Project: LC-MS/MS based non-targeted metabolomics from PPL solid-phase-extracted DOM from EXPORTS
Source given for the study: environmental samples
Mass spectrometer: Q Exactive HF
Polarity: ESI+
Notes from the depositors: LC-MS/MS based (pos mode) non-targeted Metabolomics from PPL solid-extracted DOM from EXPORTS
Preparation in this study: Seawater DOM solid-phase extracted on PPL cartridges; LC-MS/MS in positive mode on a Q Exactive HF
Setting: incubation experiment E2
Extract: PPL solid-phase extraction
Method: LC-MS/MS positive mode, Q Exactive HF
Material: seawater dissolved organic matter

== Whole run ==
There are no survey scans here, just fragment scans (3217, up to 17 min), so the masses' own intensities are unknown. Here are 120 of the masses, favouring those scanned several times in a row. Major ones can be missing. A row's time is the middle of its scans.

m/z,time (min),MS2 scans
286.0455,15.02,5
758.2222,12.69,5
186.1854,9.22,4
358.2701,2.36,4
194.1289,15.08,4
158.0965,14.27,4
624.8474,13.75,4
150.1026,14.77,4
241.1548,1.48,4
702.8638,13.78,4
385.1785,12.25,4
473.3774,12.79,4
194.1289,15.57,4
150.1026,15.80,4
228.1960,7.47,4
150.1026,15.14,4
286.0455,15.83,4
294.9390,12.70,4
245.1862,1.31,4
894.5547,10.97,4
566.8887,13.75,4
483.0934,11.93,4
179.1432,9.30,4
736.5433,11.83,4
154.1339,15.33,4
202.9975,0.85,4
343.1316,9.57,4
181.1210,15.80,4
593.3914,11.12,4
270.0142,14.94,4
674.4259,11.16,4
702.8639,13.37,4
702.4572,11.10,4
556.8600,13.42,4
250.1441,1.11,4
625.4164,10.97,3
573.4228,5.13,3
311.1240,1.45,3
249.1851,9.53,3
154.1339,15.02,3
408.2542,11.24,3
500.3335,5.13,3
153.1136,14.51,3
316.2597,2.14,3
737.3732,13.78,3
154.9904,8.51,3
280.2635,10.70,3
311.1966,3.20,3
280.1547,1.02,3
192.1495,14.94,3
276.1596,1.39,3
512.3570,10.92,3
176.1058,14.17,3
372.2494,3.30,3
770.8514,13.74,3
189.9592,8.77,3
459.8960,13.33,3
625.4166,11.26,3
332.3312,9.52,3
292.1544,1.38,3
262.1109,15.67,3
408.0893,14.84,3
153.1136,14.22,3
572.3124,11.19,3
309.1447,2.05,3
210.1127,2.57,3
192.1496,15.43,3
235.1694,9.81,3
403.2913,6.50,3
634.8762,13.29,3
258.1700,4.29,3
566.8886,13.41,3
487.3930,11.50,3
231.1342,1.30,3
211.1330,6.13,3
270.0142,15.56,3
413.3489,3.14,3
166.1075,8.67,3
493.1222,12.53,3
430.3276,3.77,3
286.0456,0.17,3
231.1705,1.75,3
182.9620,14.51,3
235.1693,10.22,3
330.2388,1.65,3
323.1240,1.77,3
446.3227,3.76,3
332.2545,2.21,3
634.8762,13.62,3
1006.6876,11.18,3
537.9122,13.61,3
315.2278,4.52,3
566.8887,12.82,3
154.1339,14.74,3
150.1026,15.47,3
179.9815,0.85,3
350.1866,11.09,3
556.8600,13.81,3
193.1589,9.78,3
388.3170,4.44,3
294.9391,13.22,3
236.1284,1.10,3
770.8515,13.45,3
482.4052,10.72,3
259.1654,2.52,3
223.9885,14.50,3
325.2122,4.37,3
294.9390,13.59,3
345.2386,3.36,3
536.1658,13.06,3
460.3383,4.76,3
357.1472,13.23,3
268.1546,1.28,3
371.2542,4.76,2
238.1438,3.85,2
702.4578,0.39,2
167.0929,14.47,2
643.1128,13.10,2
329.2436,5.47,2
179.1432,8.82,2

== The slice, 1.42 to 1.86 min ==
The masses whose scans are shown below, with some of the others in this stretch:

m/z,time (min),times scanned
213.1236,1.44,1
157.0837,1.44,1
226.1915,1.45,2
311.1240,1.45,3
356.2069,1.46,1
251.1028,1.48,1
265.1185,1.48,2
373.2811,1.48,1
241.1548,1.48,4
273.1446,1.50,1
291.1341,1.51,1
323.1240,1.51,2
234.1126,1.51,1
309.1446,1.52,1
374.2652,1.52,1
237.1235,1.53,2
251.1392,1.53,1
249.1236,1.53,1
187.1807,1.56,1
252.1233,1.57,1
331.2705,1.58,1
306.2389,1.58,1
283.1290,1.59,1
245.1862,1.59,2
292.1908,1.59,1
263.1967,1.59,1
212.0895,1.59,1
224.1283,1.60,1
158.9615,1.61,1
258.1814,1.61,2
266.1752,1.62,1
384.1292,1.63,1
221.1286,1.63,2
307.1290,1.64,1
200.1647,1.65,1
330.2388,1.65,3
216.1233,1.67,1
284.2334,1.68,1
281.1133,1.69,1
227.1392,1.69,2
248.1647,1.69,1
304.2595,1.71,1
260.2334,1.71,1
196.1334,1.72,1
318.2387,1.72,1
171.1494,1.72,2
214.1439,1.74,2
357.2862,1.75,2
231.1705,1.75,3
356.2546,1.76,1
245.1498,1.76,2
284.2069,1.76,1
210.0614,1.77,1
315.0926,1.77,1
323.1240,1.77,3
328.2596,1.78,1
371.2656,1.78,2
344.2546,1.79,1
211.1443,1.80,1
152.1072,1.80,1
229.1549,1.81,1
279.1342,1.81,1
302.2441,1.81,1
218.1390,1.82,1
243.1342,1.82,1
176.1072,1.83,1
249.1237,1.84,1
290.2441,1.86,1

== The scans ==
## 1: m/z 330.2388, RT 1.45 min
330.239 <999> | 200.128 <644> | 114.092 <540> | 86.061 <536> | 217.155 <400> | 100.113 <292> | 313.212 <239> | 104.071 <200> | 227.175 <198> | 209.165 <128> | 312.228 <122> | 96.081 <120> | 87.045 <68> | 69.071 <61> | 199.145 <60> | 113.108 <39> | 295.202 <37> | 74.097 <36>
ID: C16H32N3O4+; most likely C16H31N3O4 as [M+H]+. No structure assigned.
Possible structures for C16H31N3O4 [M+H]+ (probability):
  0.21 NCCCCCC(=O)NCCCCCC(=O)NCCCC(=O)O (in silico)
  0.79 something else
Annotated peaks:
  330.239 = C16H32N3O4+ (precursor)
  313.212 = C16H29N2O4+ (NH3 lost)
  227.175 = C12H23N2O2+
  217.155 = C10H21N2O3+
  209.165 = C12H21N2O+
  200.128 = C10H18NO3+
  199.145 = C10H19N2O2+
  114.092 = C6H12NO+
  113.108 = C6H13N2+
  104.071 = C4H10NO2+
  100.113 = C6H14N+
  96.081 = C6H10N+
  87.045 = C4H7O2+
  86.061 = C4H8NO+
  74.097 = C4H12N+
  69.071 = C5H9+

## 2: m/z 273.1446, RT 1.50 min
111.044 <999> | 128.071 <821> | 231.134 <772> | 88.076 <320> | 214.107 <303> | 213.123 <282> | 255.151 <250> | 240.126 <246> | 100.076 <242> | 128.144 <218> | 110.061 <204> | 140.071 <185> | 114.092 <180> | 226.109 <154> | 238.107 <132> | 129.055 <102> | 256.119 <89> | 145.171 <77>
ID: Composition C12H21N2O5+; not identified further.
Annotated peaks:
  256.119 = C12H18NO5+ (NH3 lost)
  238.107 = C12H16NO4+ (H2O + NH3 lost)
  231.134 = C10H19N2O4+ (C2H2O lost)
  214.107 = C10H16NO4+ (C2H5NO lost)
  213.123 = C10H17N2O3+ (C2H4O2 lost)
  140.071 = C7H10NO2+
  129.055 = C6H9O3+
  128.144 = C8H18N+
  128.071 = C6H10NO2+
  114.092 = C6H12NO+
  111.044 = C6H7O2+
  110.061 = C6H8NO+
  100.076 = C5H10NO+
  88.076 = C4H10NO+

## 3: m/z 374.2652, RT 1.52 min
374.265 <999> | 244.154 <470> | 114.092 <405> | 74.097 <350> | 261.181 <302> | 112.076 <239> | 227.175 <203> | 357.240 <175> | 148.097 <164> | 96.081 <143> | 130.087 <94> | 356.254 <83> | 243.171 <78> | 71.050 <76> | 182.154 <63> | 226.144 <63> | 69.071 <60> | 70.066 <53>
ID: C18H36N3O5+; most likely C18H35N3O5 as [M+H]+. No structure assigned.
Possible structures for C18H35N3O5 [M+H]+ (probability):
  0.12 6-amino-7-(6-aminohexanoylamino)dodecanedioic acid, NCCCCCC(=O)NC(CCCCC(=O)O)C(N)CCCCC(=O)O
  0.06 NCCCCCC(=O)NCCCCCC(=O)NCCCC(O)CC(=O)O (in silico)
  0.82 something else
Annotated peaks:
  374.265 = C18H36N3O5+ (precursor)
  357.240 = C18H33N2O5+ (NH3 lost)
  261.181 = C12H25N2O4+
  244.154 = C12H22NO4+
  243.171 = C12H23N2O3+
  226.144 = C12H20NO3+
  182.154 = C11H20NO+
  148.097 = C6H14NO3+
  130.087 = C6H12NO2+
  114.092 = C6H12NO+
  112.076 = C6H10NO+
  96.081 = C6H10N+
  74.097 = C4H12N+
  71.050 = C4H7O+
  70.066 = C4H8N+
  69.071 = C5H9+

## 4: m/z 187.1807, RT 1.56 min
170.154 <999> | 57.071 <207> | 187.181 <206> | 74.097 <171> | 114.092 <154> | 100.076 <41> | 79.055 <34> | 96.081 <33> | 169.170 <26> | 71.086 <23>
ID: C10H23N2O+; most likely C10H22N2O as [M+H]+. No structure assigned.
Annotated peaks:
  187.181 = C10H23N2O+ (precursor)
  170.154 = C10H20NO+ (NH3 lost)
  114.092 = C6H12NO+ (C4H11N lost)
  100.076 = C5H10NO+ (C5H13N lost)
  74.097 = C4H12N+
  57.071 = C4H9+

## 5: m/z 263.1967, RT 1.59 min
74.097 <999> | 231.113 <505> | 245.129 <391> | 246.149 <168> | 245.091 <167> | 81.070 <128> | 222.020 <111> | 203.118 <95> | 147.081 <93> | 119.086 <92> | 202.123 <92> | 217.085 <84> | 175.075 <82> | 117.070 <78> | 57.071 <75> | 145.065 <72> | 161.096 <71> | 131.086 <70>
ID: Best ion formula, uncertain: C12H27N2O4+. Another ion of the same compound would help confirm this.

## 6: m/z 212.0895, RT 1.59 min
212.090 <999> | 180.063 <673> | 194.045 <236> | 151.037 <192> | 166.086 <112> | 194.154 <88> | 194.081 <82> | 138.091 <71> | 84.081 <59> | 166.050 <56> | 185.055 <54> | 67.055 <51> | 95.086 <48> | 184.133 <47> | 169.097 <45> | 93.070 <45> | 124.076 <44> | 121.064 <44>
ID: C8H15NNaO4+; most likely C8H15NO4 as [M+Na]+. No structure assigned. Another ion of the same compound would help confirm this.
Annotated peaks:
  212.090 = C8H15NNaO4+ (precursor)
  180.063 = C7H11NNaO3+ (CH4O lost)
  151.037 = C6H8NaO3+ (C2H7NO lost)
  124.076 = C7H10NO+
  121.064 = C8H9O+
  95.086 = C7H11+
  93.070 = C7H9+
  84.081 = C5H10N+
  67.055 = C5H7+

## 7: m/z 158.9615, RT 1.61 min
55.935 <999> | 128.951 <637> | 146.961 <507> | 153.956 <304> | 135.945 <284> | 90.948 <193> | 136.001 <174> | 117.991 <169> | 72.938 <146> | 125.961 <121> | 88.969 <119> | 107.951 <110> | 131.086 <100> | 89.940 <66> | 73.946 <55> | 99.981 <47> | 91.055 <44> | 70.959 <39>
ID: Reads as salt cluster ion.

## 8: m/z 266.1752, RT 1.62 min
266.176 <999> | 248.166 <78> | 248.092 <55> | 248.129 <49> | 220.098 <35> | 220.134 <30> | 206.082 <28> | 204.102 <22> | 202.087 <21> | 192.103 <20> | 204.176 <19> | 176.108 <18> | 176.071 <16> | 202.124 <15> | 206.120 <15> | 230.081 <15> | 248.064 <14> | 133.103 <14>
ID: Composition C15H24NO3+; not identified further.

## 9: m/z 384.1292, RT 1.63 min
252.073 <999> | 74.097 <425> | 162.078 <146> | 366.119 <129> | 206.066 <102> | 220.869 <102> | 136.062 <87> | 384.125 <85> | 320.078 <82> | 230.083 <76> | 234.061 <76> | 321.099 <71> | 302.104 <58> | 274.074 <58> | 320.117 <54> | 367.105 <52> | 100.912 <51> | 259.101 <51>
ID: C17H22NO9+; most likely C17H21NO9 as [M+H]+. No structure assigned. This scan alone may not settle the call.
Annotated peaks:
  366.119 = C17H20NO8+ (H2O lost)
  321.099 = C16H17O7+ (CH5NO2 lost)
  320.078 = C15H14NO7+
  252.073 = C8H14NO8+
  234.061 = C8H12NO7+
  206.066 = C7H12NO6+
  136.062 = C4H10NO4+
  74.097 = C4H12N+

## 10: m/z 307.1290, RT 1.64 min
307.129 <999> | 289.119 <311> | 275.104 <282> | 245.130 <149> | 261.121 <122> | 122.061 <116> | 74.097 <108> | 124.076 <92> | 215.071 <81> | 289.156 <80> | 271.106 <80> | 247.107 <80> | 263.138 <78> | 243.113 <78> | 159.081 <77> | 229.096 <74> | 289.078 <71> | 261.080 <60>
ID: Composition C15H19N2O5+; not identified further.
Annotated peaks:
  307.129 = C15H19N2O5+ (precursor)
  289.119 = C15H17N2O4+ (H2O lost)
  275.104 = C14H15N2O4+ (CH4O lost)
  245.130 = C14H17N2O2+ (CH2O3 lost)
  243.113 = C14H15N2O2+ (CH2O2 + H2O lost)
  215.071 = C13H11O3+ (C2H8N2O2 lost)
  159.081 = C11H11O+
  124.076 = C7H10NO+
  122.061 = C7H8NO+
  74.097 = C4H12N+

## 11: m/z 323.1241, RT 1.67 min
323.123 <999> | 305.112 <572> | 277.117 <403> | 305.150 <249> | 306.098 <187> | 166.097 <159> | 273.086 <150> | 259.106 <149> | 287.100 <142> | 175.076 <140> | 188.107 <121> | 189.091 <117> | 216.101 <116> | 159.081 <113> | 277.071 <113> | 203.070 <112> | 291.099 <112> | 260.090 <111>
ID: Composition C15H19N2O6+; not identified further. This scan alone may not settle the call.
Annotated peaks:
  323.123 = C15H19N2O6+ (precursor)
  306.098 = C15H16NO6+ (NH3 lost)
  291.099 = C14H15N2O5+ (CH4O lost)
  277.071 = C14H13O6+ (CH6N2 lost)
  259.106 = C11H17NO6+•
  203.070 = C12H11O3+
  189.091 = C12H13O2+
  188.107 = C12H14NO+
  175.076 = C11H11O2+
  159.081 = C11H11O+

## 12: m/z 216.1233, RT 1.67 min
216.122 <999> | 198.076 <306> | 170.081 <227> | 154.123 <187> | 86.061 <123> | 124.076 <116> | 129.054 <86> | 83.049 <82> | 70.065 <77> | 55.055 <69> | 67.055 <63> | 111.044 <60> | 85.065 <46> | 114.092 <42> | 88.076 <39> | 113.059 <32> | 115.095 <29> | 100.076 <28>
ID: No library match. No formula scored well. Neutral losses: C2H6O to 170.081, C6H10O4 to 70.065. Small ions: 170.081 C8H12NO3+, 154.123 C9H16NO+, 124.076 C7H10NO+, 114.092 C6H12NO+, 111.044 C6H7O2+, 100.076 C5H10NO+, 88.076 C4H10NO+, 86.061 C4H8NO+, 85.065 C5H9O+, 83.049 C5H7O+, 70.065 C4H8N+, 67.055 C5H7+, 55.055 C4H7+.

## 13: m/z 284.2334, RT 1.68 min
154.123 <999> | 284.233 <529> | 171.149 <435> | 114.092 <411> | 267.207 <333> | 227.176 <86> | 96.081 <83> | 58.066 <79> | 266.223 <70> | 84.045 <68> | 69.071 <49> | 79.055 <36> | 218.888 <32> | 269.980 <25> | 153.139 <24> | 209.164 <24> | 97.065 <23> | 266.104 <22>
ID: C15H30N3O2+; most likely C15H29N3O2 as [M+H]+. No structure assigned.
Annotated peaks:
  284.233 = C15H30N3O2+ (precursor)
  267.207 = C15H27N2O2+ (NH3 lost)
  266.223 = C15H28N3O+ (H2O lost)
  227.176 = C12H23N2O2+ (C3H7N lost)
  171.149 = C9H19N2O+
  154.123 = C9H16NO+
  114.092 = C6H12NO+
  96.081 = C6H10N+
  84.045 = C4H6NO+
  69.071 = C5H9+
  58.066 = C3H8N+

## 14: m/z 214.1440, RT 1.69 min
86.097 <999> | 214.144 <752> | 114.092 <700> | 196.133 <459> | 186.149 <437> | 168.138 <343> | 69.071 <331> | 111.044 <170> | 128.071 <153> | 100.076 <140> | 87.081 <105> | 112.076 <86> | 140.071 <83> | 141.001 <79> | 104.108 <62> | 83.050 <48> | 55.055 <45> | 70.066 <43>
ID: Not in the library, but it fragments like 3-hydroxypentanoyl leucine (CCC(O)CC(=O)NC(CC(C)C)C(=O)O) offset by -18.0106 = -H2O. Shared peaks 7, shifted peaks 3. That gives C11H20NO3+. The scaffold is a hypothesis.
Annotated peaks:
  214.144 = C11H20NO3+ (precursor)
  196.133 = C11H18NO2+ (H2O lost)
  186.149 = C10H20NO2+ (CO lost)
  168.138 = C10H18NO+ (CH2O2 lost)
  114.092 = C6H12NO+
  112.076 = C6H10NO+
  100.076 = C5H10NO+
  86.097 = C5H12N+
  83.050 = C5H7O+
  55.055 = C4H7+

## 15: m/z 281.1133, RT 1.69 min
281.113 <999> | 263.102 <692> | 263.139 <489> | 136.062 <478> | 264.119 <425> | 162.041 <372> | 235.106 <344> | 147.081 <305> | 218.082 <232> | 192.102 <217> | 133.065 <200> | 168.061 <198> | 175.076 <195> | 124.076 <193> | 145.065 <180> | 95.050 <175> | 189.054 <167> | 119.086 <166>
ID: Best ion formula, uncertain: C13H17N2O5+.
Annotated peaks:
  281.113 = C13H17N2O5+ (precursor)
  218.082 = C12H12NO3+ (CH5NO2 lost)
  192.102 = C11H14NO2+ (C2H3NO3 lost)
  189.054 = C11H9O3+ (C2H8N2O2 lost)
  175.076 = C11H11O2+
  147.081 = C10H11O+
  145.065 = C10H9O+
  136.062 = C4H10NO4+
  133.065 = C9H9O+
  124.076 = C7H10NO+
  119.086 = C9H11+
  95.050 = C6H7O+

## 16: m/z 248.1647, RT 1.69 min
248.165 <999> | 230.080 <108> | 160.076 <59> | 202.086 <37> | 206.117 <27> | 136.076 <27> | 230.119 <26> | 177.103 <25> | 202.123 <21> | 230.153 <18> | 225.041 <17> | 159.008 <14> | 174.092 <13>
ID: Composition C15H22NO2+; not identified further.

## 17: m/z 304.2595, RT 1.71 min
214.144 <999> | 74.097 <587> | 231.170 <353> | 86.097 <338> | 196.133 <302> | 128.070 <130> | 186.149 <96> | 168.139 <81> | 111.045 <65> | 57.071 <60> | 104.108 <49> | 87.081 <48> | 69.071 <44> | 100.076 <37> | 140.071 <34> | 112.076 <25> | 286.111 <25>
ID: Best ion formula, uncertain: C15H34N3O3+. Another ion of the same compound would help confirm this.
Annotated peaks:
  231.170 = C11H23N2O3+ (C4H11N lost)
  186.149 = C10H20NO2+
  128.070 = C6H10NO2+
  111.045 = C6H7O2+
  104.108 = C5H14NO+
  87.081 = C5H11O+
  86.097 = C5H12N+
  74.097 = C4H12N+
  69.071 = C5H9+
  57.071 = C4H9+

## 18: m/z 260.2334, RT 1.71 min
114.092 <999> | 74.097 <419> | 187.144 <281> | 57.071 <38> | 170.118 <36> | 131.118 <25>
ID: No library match. Tentative formulas, best first: C13H30N3O2+, score 0.74. The first would be C13H29N3O2 as [M+H]+. Under C13H30N3O2+: assigned ions: 187.144 C9H19N2O2+, 114.092 C6H12NO+, 74.097 C4H12N+.

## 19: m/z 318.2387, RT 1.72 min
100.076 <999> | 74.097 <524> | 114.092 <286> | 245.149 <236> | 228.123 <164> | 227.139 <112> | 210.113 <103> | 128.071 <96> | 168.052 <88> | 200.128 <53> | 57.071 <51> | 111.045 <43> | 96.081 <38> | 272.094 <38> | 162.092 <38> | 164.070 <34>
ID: C15H32N3O4+; most likely C15H28N2O4 as [M+NH4]+. No structure assigned. This scan alone may not settle the call.
Annotated peaks:
  200.128 = C10H18NO3+
  128.071 = C6H10NO2+
  114.092 = C6H12NO+
  111.045 = C6H7O2+
  100.076 = C5H10NO+
  74.097 = C4H12N+
  57.071 = C4H9+

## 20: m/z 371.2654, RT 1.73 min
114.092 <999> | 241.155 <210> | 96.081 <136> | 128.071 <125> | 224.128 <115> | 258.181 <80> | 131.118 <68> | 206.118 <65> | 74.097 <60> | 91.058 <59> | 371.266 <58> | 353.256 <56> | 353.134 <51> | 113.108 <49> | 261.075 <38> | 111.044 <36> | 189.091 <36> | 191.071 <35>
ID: C18H35N4O4+; most likely C18H34N4O4 as [M+H]+. No structure assigned.
Annotated peaks:
  371.266 = C18H35N4O4+ (precursor)
  353.256 = C18H33N4O3+ (H2O lost)
  241.155 = C12H21N2O3+
  224.128 = C12H18NO3+
  131.118 = C6H15N2O+
  128.071 = C6H10NO2+
  114.092 = C6H12NO+
  113.108 = C6H13N2+
  96.081 = C6H10N+
  74.097 = C4H12N+

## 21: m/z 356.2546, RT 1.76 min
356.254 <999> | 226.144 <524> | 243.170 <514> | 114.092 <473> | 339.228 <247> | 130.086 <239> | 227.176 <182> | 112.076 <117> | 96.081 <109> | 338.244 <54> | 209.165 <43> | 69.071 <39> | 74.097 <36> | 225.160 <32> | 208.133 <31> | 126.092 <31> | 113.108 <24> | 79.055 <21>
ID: Composition C18H34N3O4+; not identified further.
Annotated peaks:
  356.254 = C18H34N3O4+ (precursor)
  339.228 = C18H31N2O4+ (NH3 lost)
  338.244 = C18H32N3O3+ (H2O lost)
  243.170 = C12H23N2O3+
  227.176 = C12H23N2O2+
  226.144 = C12H20NO3+
  225.160 = C12H21N2O2+
  209.165 = C12H21N2O+
  208.133 = C12H18NO2+
  130.086 = C6H12NO2+
  126.092 = C7H12NO+
  114.092 = C6H12NO+
  113.108 = C6H13N2+
  112.076 = C6H10NO+
  96.081 = C6H10N+
  74.097 = C4H12N+
  69.071 = C5H9+

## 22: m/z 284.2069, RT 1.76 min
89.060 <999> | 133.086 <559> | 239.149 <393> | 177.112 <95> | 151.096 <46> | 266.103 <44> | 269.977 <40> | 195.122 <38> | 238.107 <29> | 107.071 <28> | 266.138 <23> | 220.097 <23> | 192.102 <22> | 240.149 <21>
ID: Tentatively 3,6,9,12,15-Pentaoxaheptadecan-1-ol, CCOCCOCCOCCOCCOCCO (C12H26O6, [M+NH4]+). Class: Organooxygen compounds.
Possible structures for C12H26O6 [M+NH4]+ (probability):
  0.53 3,6,9,12,15-Pentaoxaheptadecan-1-ol, CCOCCOCCOCCOCCOCCO
  0.47 something else
Annotated peaks:
  239.149 = C10H23O6+ (C2H7N lost)
  151.096 = C6H15O4+
  133.086 = C6H13O3+
  89.060 = C4H9O2+

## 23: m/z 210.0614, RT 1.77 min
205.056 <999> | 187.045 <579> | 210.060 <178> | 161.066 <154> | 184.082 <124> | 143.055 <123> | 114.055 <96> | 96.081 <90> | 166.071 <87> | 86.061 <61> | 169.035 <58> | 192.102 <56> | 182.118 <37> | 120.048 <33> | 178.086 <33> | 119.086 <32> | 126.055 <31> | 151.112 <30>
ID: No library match. No formula scored well.

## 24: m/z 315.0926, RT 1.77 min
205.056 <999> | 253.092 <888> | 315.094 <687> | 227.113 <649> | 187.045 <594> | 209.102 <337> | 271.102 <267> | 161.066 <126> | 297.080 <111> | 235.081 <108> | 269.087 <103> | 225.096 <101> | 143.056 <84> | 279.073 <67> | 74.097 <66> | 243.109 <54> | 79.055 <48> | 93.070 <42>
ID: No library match. No formula scored well. Neutral losses: CO2 to 271.102, CH2O2 to 269.087. Small ions: 74.097 C4H12N+.

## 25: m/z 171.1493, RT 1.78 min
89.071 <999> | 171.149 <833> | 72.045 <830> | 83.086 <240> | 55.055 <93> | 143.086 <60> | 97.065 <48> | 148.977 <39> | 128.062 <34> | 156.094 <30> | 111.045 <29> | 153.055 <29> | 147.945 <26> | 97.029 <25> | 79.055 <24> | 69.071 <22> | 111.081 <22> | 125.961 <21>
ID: C9H19N2O+; most likely C9H18N2O as [M+H]+. No structure assigned.
Possible structures for C9H18N2O [M+H]+ (probability):
  0.14 3-Cyclohexyl-1,1-dimethylurea, CN(C)C(=O)NC1CCCCC1
  0.86 something else
Annotated peaks:
  171.149 = C9H19N2O+ (precursor)
  97.065 = C6H9O+ (C3H10N2 lost)
  89.071 = C3H9N2O+ (C6H10 lost)
  83.086 = C6H11+ (C3H8N2O lost)
  72.045 = C3H6NO+ (C6H13N lost)
  55.055 = C4H7+

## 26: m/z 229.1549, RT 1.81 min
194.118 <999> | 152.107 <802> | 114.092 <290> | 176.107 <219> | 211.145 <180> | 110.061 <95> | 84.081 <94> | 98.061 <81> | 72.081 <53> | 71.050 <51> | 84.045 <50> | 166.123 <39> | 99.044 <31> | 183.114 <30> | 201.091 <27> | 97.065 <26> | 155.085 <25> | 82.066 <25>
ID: Best ion formula, uncertain: C11H21N2O3+.
Annotated peaks:
  211.145 = C11H19N2O2+ (H2O lost)
  194.118 = C11H16NO2+ (H2O + NH3 lost)
  176.107 = C11H14NO+ (2 H2O + NH3 lost)
  152.107 = C9H14NO+ (C2H7NO2 lost)
  114.092 = C6H12NO+
  110.061 = C6H8NO+
  98.061 = C5H8NO+
  84.081 = C5H10N+
  84.045 = C4H6NO+
  72.081 = C4H10N+
  71.050 = C4H7O+

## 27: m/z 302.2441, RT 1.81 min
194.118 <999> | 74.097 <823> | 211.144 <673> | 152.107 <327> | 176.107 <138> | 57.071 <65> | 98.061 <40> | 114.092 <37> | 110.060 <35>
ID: Best ion formula, uncertain: C15H32N3O3+. Another ion of the same compound would help confirm this. Some main peaks are unassigned, so the spectrum may be mixed.

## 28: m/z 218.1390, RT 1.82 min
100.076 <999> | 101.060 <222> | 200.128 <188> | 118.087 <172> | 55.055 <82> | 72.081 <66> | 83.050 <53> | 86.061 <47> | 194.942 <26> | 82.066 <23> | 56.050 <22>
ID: Composition C10H20NO4+; not identified further.
Annotated peaks:
  200.128 = C10H18NO3+ (H2O lost)
  118.087 = C5H12NO2+
  101.060 = C5H9O2+
  100.076 = C5H10NO+
  86.061 = C4H8NO+
  83.050 = C5H7O+
  72.081 = C4H10N+
  55.055 = C4H7+

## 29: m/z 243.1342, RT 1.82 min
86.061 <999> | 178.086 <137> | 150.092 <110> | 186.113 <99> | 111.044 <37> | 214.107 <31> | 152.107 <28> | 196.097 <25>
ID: Composition C11H19N2O4+; not identified further.
Annotated peaks:
  186.113 = C9H16NO3+ (C2H3NO lost)
  178.086 = C10H12NO2+
  150.092 = C9H12NO+ (C2H7NO3 lost)
  86.061 = C4H8NO+

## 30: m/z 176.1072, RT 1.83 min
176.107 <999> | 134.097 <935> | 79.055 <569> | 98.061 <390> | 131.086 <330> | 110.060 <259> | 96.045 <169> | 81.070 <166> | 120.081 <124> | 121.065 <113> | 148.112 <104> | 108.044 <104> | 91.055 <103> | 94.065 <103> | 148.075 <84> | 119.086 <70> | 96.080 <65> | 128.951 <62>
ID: Composition C11H14NO+; not identified further.
Annotated peaks:
  176.107 = C11H14NO+ (precursor)
  148.112 = C10H14N+ (CO lost)
  148.075 = C9H10NO+ (C2H4 lost)
  134.097 = C9H12N+ (C2H2O lost)
  131.086 = C10H11+ (CH3NO lost)
  121.065 = C8H9O+ (C3H5N lost)
  120.081 = C8H10N+ (C3H4O lost)
  119.086 = C9H11+ (C2H3NO lost)
  110.060 = C6H8NO+ (C5H6 lost)
  108.044 = C6H6NO+ (C5H8 lost)
  98.061 = C5H8NO+ (C6H6 lost)
  96.080 = C6H10N+ (C5H4O lost)
  96.045 = C5H6NO+ (C6H8 lost)
  94.065 = C6H8N+ (C5H6O lost)
  91.055 = C7H7+ (C4H7NO lost)
  81.070 = C6H9+ (C5H5NO lost)
  79.055 = C6H7+ (C5H7NO lost)

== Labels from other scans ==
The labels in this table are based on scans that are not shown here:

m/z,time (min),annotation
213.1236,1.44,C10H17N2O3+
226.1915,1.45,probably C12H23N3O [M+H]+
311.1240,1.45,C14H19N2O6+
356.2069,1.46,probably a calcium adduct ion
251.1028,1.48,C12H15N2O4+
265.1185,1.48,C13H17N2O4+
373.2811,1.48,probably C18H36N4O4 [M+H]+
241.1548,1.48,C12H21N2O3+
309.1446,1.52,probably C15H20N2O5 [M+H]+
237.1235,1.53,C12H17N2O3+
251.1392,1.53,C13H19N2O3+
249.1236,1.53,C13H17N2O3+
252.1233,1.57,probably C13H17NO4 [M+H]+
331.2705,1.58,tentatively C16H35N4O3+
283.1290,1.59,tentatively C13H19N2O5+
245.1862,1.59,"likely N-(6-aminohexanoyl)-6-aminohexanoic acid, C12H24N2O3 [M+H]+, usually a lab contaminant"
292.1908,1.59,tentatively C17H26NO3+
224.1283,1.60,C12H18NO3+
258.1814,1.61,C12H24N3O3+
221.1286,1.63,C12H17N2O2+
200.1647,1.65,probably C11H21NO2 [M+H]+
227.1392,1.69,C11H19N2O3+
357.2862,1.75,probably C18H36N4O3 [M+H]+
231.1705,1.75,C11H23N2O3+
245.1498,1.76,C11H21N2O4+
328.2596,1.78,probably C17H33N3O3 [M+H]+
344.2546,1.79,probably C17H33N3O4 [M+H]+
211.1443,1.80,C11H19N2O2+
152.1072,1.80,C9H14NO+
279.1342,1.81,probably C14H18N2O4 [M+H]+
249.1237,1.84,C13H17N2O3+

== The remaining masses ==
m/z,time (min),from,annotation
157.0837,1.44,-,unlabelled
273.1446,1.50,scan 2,C12H21N2O5+
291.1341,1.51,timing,probably [M+H-H2O]+ of the molecule that gives 309.1446 (C15H20N2O5)
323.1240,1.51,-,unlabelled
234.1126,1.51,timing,probably [M+H-H2O]+ of the molecule that gives 252.1233 (C13H17NO4)
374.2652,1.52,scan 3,probably C18H35N3O5 [M+H]+
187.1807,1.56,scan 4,probably C10H22N2O [M+H]+
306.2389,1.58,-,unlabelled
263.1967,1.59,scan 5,tentatively C12H27N2O4+
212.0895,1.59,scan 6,probably C8H15NO4 [M+Na]+
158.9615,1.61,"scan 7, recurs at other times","probably a salt cluster ion (perhaps background, or a peak's tail)"
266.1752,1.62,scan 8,probably C15H24NO3+
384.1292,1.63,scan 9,probably C17H21NO9 [M+H]+
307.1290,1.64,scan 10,C15H19N2O5+
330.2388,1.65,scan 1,probably C16H31N3O4 [M+H]+
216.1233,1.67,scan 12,unlabelled
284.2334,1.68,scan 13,probably C15H29N3O2 [M+H]+
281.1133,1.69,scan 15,tentatively C13H17N2O5+
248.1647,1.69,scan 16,probably C15H22NO2+
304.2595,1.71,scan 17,tentatively C15H34N3O3+
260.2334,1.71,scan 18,unlabelled
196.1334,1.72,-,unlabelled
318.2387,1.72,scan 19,probably C15H28N2O4 [M+NH4]+
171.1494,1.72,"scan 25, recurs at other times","probably C9H18N2O [M+H]+ (perhaps background, or a peak's tail)"
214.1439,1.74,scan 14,C11H20NO3+
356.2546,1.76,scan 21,C18H34N3O4+
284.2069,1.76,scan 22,"tentatively 3,6,9,12,15-Pentaoxaheptadecan-1-ol, C12H26O6 [M+NH4]+, usually a lab contaminant"
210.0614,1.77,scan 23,unlabelled
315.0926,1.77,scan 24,unlabelled
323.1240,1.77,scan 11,probably C15H19N2O6+
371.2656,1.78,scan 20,probably C18H34N4O4 [M+H]+
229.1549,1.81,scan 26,tentatively C11H21N2O3+
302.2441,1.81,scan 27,tentatively C15H32N3O3+ (the spectrum may be mixed)
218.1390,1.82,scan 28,C10H20NO4+
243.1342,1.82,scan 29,C11H19N2O4+
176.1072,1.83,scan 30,C11H14NO+
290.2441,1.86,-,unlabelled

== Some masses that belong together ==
- At 1.52 min, 2 masses probably come from one molecule, C15H20N2O5: 309.1446 [M+H]+ and 291.1341 [M+H-H2O]+.
- At 1.57 min, 2 masses probably come from one molecule, C13H17NO4: 252.1233 [M+H]+ and 234.1126 [M+H-H2O]+.